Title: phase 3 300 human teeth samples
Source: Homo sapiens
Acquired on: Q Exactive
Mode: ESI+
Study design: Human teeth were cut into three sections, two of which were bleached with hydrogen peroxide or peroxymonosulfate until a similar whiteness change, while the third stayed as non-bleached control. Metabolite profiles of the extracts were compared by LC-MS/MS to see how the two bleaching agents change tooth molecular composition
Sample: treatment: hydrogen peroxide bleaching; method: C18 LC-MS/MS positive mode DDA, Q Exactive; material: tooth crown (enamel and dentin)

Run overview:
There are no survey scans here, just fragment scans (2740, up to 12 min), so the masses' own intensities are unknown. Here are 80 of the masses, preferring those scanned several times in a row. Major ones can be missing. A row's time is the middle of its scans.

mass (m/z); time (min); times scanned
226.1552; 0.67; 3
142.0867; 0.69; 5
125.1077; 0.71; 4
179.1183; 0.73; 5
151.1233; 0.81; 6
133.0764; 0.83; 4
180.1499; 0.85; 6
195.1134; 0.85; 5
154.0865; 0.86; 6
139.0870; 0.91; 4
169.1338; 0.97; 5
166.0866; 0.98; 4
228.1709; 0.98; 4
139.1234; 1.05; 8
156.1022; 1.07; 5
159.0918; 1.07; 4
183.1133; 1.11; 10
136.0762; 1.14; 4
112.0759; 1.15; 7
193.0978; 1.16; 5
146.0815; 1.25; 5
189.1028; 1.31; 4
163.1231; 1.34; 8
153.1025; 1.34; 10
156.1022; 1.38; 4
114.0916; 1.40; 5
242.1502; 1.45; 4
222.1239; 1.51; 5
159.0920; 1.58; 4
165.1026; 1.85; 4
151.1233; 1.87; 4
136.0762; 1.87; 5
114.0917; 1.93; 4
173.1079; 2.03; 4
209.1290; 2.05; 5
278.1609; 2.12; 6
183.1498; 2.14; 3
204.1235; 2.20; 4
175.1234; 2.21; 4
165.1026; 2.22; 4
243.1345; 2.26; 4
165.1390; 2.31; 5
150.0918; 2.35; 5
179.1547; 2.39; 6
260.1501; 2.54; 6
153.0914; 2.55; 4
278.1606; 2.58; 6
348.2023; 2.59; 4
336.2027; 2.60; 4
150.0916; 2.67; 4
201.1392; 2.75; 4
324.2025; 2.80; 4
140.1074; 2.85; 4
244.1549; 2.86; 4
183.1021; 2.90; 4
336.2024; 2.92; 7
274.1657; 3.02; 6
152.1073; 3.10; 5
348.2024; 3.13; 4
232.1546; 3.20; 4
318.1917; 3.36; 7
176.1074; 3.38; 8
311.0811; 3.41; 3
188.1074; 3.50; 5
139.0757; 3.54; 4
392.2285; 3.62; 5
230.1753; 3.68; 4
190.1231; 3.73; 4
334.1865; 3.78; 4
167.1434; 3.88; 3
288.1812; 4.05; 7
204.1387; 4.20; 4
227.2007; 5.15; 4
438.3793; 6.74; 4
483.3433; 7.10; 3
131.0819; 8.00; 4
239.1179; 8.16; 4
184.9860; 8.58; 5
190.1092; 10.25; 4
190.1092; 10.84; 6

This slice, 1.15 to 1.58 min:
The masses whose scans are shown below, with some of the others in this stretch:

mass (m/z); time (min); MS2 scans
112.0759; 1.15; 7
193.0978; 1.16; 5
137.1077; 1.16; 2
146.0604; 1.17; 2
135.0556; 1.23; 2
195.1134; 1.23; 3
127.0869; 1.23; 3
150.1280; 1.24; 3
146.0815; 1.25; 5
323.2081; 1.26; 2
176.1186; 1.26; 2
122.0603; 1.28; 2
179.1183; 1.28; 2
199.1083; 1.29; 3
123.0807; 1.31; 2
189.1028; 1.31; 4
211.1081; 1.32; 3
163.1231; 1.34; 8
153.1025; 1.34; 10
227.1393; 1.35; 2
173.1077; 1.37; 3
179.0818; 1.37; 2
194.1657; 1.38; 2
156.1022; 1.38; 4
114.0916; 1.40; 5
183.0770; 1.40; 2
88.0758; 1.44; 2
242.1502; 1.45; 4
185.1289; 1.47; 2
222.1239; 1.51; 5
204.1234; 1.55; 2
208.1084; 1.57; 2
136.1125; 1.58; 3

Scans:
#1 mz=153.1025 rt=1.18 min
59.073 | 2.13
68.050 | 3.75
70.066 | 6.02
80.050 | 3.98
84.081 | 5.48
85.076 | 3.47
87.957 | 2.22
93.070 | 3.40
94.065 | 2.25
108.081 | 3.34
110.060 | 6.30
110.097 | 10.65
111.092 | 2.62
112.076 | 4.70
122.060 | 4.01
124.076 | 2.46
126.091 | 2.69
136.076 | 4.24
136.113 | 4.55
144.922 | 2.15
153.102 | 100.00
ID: Composition C8H13N2O+; not identified further.
Assigned peaks:
- 68.050 = C4H6N+
- 70.066 = C4H8N+
- 80.050 = C5H6N+
- 84.081 = C5H10N+
- 85.076 = C4H9N2+
- 93.070 = C7H9+
- 94.065 = C6H8N+
- 108.081 = C7H10N+
- 110.060 = C6H8NO+
- 110.097 = C7H12N+
- 111.092 = C6H11N2+
- 112.076 = C6H10NO+
- 122.060 = C7H8NO+
- 124.076 = C7H10NO+
- 126.091 = C7H12NO+
- 136.076 = C8H10NO+
- 153.102 = C8H13N2O+ (precursor)

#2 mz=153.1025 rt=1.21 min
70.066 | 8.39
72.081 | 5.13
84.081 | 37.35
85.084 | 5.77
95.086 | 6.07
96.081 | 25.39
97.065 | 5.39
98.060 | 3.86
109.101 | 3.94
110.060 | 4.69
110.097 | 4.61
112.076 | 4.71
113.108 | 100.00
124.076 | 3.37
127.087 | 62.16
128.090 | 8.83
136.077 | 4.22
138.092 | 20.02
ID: Ion formula probably C8H13N2O+.
Assigned peaks:
- 70.066 = C4H8N+
- 72.081 = C4H10N+
- 84.081 = C5H10N+
- 95.086 = C7H11+
- 96.081 = C6H10N+
- 97.065 = C6H9O+
- 110.060 = C6H8NO+
- 110.097 = C7H12N+
- 112.076 = C6H10NO+
- 127.087 = C6H11N2O+
- 136.077 = C8H10NO+

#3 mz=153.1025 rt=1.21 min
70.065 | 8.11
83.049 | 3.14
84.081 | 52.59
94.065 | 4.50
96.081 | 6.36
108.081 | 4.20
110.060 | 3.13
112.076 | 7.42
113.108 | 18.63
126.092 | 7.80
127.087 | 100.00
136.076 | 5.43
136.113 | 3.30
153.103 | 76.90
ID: Ion formula probably C8H13N2O+.
Assigned peaks:
- 70.065 = C4H8N+
- 84.081 = C5H10N+
- 94.065 = C6H8N+
- 96.081 = C6H10N+
- 108.081 = C7H10N+
- 112.076 = C6H10NO+
- 126.092 = C7H12NO+
- 127.087 = C6H11N2O+
- 136.076 = C8H10NO+
- 153.103 = C8H13N2O+ (precursor)

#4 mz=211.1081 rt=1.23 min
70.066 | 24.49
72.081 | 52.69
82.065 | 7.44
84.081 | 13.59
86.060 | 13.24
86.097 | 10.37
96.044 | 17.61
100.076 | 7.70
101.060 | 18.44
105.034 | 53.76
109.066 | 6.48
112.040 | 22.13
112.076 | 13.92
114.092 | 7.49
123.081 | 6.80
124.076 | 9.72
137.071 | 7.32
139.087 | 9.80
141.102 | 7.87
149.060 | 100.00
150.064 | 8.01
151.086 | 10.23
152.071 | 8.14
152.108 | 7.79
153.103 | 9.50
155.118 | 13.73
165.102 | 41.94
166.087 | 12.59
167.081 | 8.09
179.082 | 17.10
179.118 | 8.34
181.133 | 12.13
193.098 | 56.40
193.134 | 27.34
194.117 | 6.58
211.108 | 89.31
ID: Composition C10H15N2O3+; not identified further.
Assigned peaks:
- 70.066 = C4H8N+
- 72.081 = C4H10N+
- 82.065 = C5H8N+
- 84.081 = C5H10N+
- 86.060 = C4H8NO+
- 86.097 = C5H12N+
- 96.044 = C5H6NO+
- 100.076 = C5H10NO+
- 101.060 = C5H9O2+
- 105.034 = C7H5O+
- 109.066 = C7H9O+
- 112.040 = C5H6NO2+
- 112.076 = C6H10NO+
- 114.092 = C6H12NO+
- 123.081 = C8H11O+
- 124.076 = C7H10NO+
- 137.071 = C7H9N2O+
- 139.087 = C7H11N2O+
- 141.102 = C7H13N2O+
- 149.060 = C9H9O2+
- 151.086 = C8H11N2O+
- 152.071 = C8H10NO2+
- 152.108 = C9H14NO+
- 153.103 = C8H13N2O+
- 155.118 = C8H15N2O+
- 165.102 = C9H13N2O+
- 166.087 = C9H12NO2+
- 167.081 = C8H11N2O2+
- 179.082 = C9H11N2O2+
- 193.098 = C10H13N2O2+
- 211.108 = C10H15N2O3+ (precursor)

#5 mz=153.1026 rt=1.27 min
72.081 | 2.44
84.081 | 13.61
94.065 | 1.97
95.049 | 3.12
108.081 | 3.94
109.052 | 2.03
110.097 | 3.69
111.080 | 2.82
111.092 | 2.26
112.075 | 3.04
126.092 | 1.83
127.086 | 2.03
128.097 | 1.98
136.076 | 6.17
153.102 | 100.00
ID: Composition C8H13N2O+; not identified further.
Assigned peaks:
- 72.081 = C4H10N+
- 84.081 = C5H10N+
- 94.065 = C6H8N+
- 95.049 = C6H7O+
- 108.081 = C7H10N+
- 109.052 = C6H7NO+•
- 110.097 = C7H12N+
- 111.080 = C7H11O+
- 111.092 = C6H11N2+
- 112.075 = C6H10NO+
- 126.092 = C7H12NO+
- 127.086 = C6H11N2O+
- 136.076 = C8H10NO+
- 153.102 = C8H13N2O+ (precursor)

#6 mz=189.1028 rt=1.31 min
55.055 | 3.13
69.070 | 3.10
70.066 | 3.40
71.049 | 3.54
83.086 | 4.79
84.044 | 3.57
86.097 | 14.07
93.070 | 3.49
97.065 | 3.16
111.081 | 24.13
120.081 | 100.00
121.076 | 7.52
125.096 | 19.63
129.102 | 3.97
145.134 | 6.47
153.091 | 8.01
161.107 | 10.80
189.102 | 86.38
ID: Ion formula probably C11H13N2O+.
Assigned peaks:
- 111.081 = C7H11O+
- 120.081 = C8H10N+
- 121.076 = C7H9N2+
- 161.107 = C10H13N2+
- 189.102 = C11H13N2O+ (precursor)

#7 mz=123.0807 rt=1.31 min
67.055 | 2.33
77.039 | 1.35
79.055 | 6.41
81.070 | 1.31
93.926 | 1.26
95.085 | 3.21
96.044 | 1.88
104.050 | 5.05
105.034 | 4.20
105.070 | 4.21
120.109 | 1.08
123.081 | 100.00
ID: Likely formula C8H10O ([M+H]+, ion C8H11O+).
Candidates for C8H10O [M+H]+, with the chance of each:
- 2,6-Xylenol, Cc1cccc(C)c1O, p=0.09
- 2,4-dimethylphenol, Cc1ccc(O)c(C)c1, p=0.03
- 2-Phenylethanol, OCCc1ccccc1, p=0.03
- something else, p=0.85
Assigned peaks:
- 67.055 = C5H7+
- 77.039 = C6H5+
- 79.055 = C6H7+
- 81.070 = C6H9+
- 95.085 = C7H11+
- 105.070 = C8H9+
- 123.081 = C8H11O+ (precursor)

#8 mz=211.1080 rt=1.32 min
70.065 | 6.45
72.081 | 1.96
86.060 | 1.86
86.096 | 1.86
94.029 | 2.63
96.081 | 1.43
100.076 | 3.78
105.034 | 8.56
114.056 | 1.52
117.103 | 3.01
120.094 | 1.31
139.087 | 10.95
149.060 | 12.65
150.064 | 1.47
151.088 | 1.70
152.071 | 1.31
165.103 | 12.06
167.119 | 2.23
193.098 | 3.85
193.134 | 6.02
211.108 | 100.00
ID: Likely formula C10H14N2O3 ([M+H]+, ion C10H15N2O3+).
Candidates for C10H14N2O3 [M+H]+, with the chance of each:
- Cyclic-Pro-hyp, O=C1C2CC(O)CN2C(=O)C2CCCN12, p=0.04
- 3-methyl-2-(1H-pyrrole-2-carbonylamino)butanoic acid, CC(C)C(NC(=O)c1ccc[nH]1)C(=O)O, p=0.04
- Pelopurin A, O=C1C2CCCN2C(=O)C2(O)CCCN12, p=0.03
- something else, p=0.89
Assigned peaks:
- 70.065 = C4H8N+
- 72.081 = C4H10N+
- 86.060 = C4H8NO+
- 86.096 = C5H12N+
- 94.029 = C5H4NO+
- 96.081 = C6H10N+
- 100.076 = C5H10NO+
- 105.034 = C7H5O+
- 114.056 = C5H8NO2+
- 120.094 = C9H12+•
- 139.087 = C7H11N2O+
- 149.060 = C9H9O2+
- 151.088 = C8H11N2O+
- 152.071 = C8H10NO2+
- 165.103 = C9H13N2O+
- 167.119 = C9H15N2O+
- 193.098 = C10H13N2O2+
- 211.108 = C10H15N2O3+ (precursor)

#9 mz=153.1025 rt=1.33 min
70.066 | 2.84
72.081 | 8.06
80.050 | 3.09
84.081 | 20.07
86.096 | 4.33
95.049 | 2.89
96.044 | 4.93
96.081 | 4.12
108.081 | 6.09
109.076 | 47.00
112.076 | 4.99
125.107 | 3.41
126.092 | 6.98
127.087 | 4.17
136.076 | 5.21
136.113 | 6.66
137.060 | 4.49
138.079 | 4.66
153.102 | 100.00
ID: Composition C8H13N2O+; not identified further.
Assigned peaks:
- 70.066 = C4H8N+
- 72.081 = C4H10N+
- 80.050 = C5H6N+
- 84.081 = C5H10N+
- 86.096 = C5H12N+
- 95.049 = C6H7O+
- 96.044 = C5H6NO+
- 96.081 = C6H10N+
- 108.081 = C7H10N+
- 109.076 = C6H9N2+
- 112.076 = C6H10NO+
- 125.107 = C7H13N2+
- 126.092 = C7H12NO+
- 127.087 = C6H11N2O+
- 136.076 = C8H10NO+
- 153.102 = C8H13N2O+ (precursor)

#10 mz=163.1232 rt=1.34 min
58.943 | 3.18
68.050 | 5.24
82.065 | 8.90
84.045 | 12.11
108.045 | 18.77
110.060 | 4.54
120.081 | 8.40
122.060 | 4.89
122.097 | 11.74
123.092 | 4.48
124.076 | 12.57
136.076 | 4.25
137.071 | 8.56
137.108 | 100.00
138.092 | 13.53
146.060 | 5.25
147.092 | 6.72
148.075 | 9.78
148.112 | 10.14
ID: Composition C10H15N2+; not identified further.
Assigned peaks:
- 68.050 = C4H6N+
- 82.065 = C5H8N+
- 120.081 = C8H10N+
- 122.097 = C8H12N+
- 123.092 = C7H11N2+
- 137.108 = C8H13N2+
- 147.092 = C9H11N2+

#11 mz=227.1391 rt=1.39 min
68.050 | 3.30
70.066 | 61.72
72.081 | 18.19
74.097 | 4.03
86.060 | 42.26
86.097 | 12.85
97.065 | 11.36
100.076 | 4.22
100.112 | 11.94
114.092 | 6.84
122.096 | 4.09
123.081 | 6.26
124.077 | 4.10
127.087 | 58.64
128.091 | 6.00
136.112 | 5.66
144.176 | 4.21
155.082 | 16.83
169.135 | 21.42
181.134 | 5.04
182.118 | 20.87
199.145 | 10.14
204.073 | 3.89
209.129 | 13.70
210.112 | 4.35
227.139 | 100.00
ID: Likely formula C11H18N2O3 ([M+H]+, ion C11H19N2O3+). Class: Carboxylic acids and derivatives.
Assigned peaks:
- 68.050 = C4H6N+
- 70.066 = C4H8N+
- 72.081 = C4H10N+
- 74.097 = C4H12N+
- 86.060 = C4H8NO+
- 86.097 = C5H12N+
- 97.065 = C6H9O+
- 100.076 = C5H10NO+
- 100.112 = C6H14N+
- 114.092 = C6H12NO+
- 122.096 = C8H12N+
- 123.081 = C8H11O+
- 124.077 = C7H10NO+
- 127.087 = C6H11N2O+
- 136.112 = C9H14N+
- 155.082 = C7H11N2O2+
- 169.135 = C9H17N2O+
- 181.134 = C10H17N2O+
- 182.118 = C10H16NO2+
- 199.145 = C10H19N2O2+
- 209.129 = C11H17N2O2+
- 227.139 = C11H19N2O3+ (precursor)

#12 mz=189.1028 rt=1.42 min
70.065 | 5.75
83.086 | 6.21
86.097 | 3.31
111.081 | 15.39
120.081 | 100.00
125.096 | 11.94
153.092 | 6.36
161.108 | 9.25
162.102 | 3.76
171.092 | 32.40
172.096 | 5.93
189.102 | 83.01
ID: Composition C11H13N2O+; not identified further.
Assigned peaks:
- 70.065 = C4H8N+
- 111.081 = C7H11O+
- 120.081 = C8H10N+
- 161.108 = C10H13N2+
- 171.092 = C11H11N2+
- 189.102 = C11H13N2O+ (precursor)

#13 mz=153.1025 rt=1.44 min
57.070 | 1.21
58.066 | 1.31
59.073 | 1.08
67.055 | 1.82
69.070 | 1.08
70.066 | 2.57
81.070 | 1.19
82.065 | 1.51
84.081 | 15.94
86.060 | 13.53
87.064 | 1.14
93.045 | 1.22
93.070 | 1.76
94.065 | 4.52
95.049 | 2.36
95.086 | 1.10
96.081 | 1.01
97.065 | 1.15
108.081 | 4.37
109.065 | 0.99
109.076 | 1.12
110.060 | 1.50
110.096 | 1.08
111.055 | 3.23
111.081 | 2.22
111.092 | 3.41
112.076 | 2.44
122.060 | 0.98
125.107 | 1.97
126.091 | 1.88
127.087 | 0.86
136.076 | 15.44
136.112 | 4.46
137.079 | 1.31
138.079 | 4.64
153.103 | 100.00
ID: Composition C8H13N2O+; not identified further.
Assigned peaks:
- 57.070 = C4H9+
- 58.066 = C3H8N+
- 67.055 = C5H7+
- 69.070 = C5H9+
- 70.066 = C4H8N+
- 81.070 = C6H9+
- 82.065 = C5H8N+
- 84.081 = C5H10N+
- 86.060 = C4H8NO+
- 93.045 = C5H5N2+
- 93.070 = C7H9+
- 94.065 = C6H8N+
- 95.049 = C6H7O+
- 95.086 = C7H11+
- 96.081 = C6H10N+
- 97.065 = C6H9O+
- 108.081 = C7H10N+
- 109.065 = C7H9O+
- 109.076 = C6H9N2+
- 110.060 = C6H8NO+
- 110.096 = C7H12N+
- 111.055 = C5H7N2O+
- 111.081 = C7H11O+
- 111.092 = C6H11N2+
- 112.076 = C6H10NO+
- 122.060 = C7H8NO+
- 125.107 = C7H13N2+
- 126.091 = C7H12NO+
- 127.087 = C6H11N2O+
- 136.076 = C8H10NO+
- 138.079 = C7H10N2O+•
- 153.103 = C8H13N2O+ (precursor)

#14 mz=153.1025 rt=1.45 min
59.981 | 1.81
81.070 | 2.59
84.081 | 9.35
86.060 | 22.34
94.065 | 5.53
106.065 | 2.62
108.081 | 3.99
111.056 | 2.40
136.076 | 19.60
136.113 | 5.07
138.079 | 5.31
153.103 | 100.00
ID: Composition C8H13N2O+; not identified further.
Assigned peaks:
- 81.070 = C6H9+
- 84.081 = C5H10N+
- 86.060 = C4H8NO+
- 94.065 = C6H8N+
- 106.065 = C7H8N+
- 108.081 = C7H10N+
- 111.056 = C5H7N2O+
- 136.076 = C8H10NO+
- 153.103 = C8H13N2O+ (precursor)

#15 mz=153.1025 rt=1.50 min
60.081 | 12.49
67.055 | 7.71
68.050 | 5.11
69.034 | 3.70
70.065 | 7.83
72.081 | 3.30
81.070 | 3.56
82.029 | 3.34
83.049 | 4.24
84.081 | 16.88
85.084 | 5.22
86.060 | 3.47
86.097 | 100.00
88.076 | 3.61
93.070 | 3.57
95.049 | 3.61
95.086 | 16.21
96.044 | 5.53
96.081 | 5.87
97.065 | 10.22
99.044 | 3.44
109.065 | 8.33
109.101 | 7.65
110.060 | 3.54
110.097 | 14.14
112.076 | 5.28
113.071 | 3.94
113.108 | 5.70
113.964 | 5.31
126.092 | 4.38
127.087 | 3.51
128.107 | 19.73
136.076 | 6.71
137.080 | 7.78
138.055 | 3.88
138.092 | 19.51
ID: Composition C8H13N2O+; not identified further.
Assigned peaks:
- 60.081 = C3H10N+
- 67.055 = C5H7+
- 68.050 = C4H6N+
- 70.065 = C4H8N+
- 83.049 = C5H7O+
- 84.081 = C5H10N+
- 86.097 = C5H12N+
- 95.086 = C7H11+
- 96.044 = C5H6NO+
- 96.081 = C6H10N+
- 97.065 = C6H9O+
- 109.065 = C7H9O+
- 110.097 = C7H12N+
- 112.076 = C6H10NO+
- 126.092 = C7H12NO+
- 136.076 = C8H10NO+

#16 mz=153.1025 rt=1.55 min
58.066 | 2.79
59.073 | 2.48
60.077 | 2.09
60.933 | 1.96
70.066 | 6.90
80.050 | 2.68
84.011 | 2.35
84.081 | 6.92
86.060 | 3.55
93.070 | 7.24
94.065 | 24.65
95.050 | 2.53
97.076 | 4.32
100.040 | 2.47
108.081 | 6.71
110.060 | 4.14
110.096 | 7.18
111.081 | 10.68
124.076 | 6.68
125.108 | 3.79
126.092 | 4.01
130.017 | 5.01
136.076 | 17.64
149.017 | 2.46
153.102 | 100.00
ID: Composition C8H13N2O+; not identified further.
Assigned peaks:
- 58.066 = C3H8N+
- 70.066 = C4H8N+
- 80.050 = C5H6N+
- 84.081 = C5H10N+
- 86.060 = C4H8NO+
- 93.070 = C7H9+
- 94.065 = C6H8N+
- 95.050 = C6H7O+
- 97.076 = C5H9N2+
- 108.081 = C7H10N+
- 110.060 = C6H8NO+
- 110.096 = C7H12N+
- 111.081 = C7H11O+
- 124.076 = C7H10NO+
- 125.108 = C7H13N2+
- 126.092 = C7H12NO+
- 136.076 = C8H10NO+
- 153.102 = C8H13N2O+ (precursor)

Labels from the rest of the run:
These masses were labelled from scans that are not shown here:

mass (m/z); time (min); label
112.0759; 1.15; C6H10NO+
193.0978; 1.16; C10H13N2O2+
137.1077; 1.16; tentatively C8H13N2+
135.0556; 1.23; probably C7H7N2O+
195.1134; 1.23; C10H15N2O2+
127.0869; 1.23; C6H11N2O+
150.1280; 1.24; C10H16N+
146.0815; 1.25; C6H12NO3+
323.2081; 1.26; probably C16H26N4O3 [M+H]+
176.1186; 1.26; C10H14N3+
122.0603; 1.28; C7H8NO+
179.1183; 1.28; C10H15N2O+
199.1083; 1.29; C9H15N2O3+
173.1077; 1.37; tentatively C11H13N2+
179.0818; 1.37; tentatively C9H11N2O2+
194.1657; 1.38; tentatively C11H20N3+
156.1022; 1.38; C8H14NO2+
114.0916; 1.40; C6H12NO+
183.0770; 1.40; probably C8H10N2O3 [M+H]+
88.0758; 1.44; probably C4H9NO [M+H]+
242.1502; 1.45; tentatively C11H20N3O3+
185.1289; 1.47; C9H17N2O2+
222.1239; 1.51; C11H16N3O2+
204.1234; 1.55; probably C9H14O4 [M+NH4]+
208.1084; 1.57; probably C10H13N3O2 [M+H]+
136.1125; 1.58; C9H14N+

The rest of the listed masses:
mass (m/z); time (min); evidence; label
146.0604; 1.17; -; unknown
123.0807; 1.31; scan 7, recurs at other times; probably C8H10O [M+H]+ (perhaps background, or a peak's tail)
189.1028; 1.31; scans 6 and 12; tentatively C11H13N2O+
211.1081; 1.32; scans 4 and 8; probably C10H14N2O3 [M+H]+
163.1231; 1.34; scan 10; C10H15N2+
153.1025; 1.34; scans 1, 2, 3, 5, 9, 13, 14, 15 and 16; C8H13N2O+
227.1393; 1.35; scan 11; probably C11H18N2O3 [M+H]+